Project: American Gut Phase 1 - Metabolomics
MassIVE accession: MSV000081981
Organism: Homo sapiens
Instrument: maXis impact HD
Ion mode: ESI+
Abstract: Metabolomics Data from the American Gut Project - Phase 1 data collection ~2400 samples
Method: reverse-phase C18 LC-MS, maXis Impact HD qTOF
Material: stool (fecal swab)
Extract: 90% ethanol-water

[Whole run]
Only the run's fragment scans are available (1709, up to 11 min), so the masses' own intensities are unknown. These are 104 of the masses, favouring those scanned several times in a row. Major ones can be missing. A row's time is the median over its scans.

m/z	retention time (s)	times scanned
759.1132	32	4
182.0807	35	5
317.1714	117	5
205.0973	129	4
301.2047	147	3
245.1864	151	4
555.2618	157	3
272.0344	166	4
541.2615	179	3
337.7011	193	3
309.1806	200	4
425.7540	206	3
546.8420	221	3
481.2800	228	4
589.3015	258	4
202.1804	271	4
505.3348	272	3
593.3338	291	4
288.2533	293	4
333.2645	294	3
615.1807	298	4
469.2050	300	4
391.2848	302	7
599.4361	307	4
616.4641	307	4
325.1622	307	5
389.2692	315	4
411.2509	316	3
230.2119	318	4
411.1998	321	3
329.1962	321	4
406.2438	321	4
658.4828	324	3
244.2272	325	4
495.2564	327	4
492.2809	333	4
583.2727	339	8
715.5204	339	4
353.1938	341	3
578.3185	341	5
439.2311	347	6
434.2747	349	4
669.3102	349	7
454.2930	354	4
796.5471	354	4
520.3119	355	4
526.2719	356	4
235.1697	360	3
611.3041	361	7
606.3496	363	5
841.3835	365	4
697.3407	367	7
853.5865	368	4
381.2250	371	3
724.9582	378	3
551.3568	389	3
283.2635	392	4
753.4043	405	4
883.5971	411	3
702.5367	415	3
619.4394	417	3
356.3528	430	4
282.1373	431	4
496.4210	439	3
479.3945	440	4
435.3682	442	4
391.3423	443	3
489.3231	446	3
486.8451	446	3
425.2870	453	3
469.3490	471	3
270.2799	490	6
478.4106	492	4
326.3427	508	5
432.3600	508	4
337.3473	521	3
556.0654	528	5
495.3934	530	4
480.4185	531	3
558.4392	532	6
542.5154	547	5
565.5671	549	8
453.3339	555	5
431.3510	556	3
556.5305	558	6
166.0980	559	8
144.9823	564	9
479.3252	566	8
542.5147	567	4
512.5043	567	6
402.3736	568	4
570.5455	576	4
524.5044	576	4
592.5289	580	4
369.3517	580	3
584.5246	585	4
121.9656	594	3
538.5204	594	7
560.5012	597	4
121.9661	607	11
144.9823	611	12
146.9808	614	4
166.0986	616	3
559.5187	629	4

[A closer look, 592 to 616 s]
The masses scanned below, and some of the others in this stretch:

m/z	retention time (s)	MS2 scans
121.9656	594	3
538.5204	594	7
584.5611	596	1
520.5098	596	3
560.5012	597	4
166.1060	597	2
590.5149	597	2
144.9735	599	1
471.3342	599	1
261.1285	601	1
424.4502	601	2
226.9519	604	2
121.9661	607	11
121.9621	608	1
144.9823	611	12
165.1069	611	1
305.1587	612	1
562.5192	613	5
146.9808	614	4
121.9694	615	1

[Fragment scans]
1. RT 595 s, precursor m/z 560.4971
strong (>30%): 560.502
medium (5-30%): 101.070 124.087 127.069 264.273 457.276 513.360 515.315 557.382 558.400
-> Best ion formula, uncertain: C34H67NNaO3+. This ion alone may not settle the call.

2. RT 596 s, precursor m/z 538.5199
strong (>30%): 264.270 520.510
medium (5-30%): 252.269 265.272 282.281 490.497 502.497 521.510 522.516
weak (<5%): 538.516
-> Neutral losses: H2O (water) to 520.510, H4O2 (two waters) to 502.497. Characteristic ions: 264.270 d18:1 sphingoid base. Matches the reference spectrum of Cer 18:1;O2/16:0: C34H67NO3, ion [M+H]+.

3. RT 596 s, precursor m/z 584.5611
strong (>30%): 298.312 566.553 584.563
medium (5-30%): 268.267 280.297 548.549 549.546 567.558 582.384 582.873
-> Assigned product ions: 566.553 C36H72NO3+, 298.312 C19H40NO+. Best ion formula, uncertain: C36H74NO4+.

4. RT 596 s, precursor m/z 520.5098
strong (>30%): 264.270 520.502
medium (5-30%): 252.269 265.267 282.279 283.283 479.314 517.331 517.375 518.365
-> Comes out with scan 2, and the two masses fit one molecule, C34H67NO3, as [M+H]+ there and [M+H-H2O]+ here. That would make the ion C34H66NO2+.

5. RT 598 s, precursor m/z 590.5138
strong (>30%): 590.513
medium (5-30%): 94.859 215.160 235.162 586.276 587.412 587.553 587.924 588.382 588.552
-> Best ion formula, uncertain: C35H69NNaO4+. This ion alone may not settle the call.

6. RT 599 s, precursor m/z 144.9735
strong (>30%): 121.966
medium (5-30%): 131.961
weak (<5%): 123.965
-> Reads as inorganic or metal-containing ion.

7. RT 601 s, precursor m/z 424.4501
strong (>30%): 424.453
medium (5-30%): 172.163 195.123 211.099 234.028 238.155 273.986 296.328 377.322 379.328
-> Best ion formula, uncertain: C28H58NO+. A better scan would help confirm this.

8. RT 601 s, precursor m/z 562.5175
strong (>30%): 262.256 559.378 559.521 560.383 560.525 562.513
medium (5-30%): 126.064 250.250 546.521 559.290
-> Best ion formula, uncertain: C36H68NO3+. A better scan would help confirm this. Some main peaks are unassigned, so the spectrum may be mixed.

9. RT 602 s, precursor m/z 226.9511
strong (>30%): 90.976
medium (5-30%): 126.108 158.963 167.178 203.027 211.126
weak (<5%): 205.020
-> Reads as salt cluster ion.

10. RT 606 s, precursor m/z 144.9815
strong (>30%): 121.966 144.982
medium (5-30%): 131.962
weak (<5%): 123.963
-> Reads as inorganic or metal-containing ion.

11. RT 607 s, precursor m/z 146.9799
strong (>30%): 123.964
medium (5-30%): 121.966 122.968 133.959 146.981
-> Reads as inorganic or metal-containing ion.

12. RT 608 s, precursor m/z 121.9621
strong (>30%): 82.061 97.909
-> Reads as inorganic or metal-containing ion. A better scan would help confirm this.

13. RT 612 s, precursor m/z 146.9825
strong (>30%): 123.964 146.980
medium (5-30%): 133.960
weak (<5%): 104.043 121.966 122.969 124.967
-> Reads as inorganic or metal-containing ion.

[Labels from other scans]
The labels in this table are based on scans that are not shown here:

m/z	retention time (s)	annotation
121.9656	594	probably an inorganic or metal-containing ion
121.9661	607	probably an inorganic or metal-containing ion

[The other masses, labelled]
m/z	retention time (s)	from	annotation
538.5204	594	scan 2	putatively Cer 18:1;O2/16:0, C34H67NO3 [M+H]+
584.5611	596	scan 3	tentatively C36H74NO4+
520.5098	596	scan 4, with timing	probably [M+H-H2O]+ of the molecule that gives 538.5204 (putatively Cer 18:1;O2/16:0)
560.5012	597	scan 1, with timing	probably [M+Na]+ of the molecule that gives 538.5204 (putatively Cer 18:1;O2/16:0)
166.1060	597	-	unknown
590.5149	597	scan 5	tentatively C35H69NNaO4+
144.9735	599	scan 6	probably an inorganic or metal-containing ion
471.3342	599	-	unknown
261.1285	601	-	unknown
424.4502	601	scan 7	tentatively C28H58NO+
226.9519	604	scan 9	probably a salt cluster ion
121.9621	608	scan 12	probably an inorganic or metal-containing ion
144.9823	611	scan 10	probably an inorganic or metal-containing ion
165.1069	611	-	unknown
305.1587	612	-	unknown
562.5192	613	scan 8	tentatively C36H68NO3+ (the spectrum may be mixed)
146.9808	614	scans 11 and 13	probably an inorganic or metal-containing ion
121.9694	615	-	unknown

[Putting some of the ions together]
- At 594 s, 3 masses probably come from one molecule, putatively Cer 18:1;O2/16:0 (C34H67NO3): 538.5204 [M+H]+, 560.5012 [M+Na]+ and 520.5098 [M+H-H2O]+.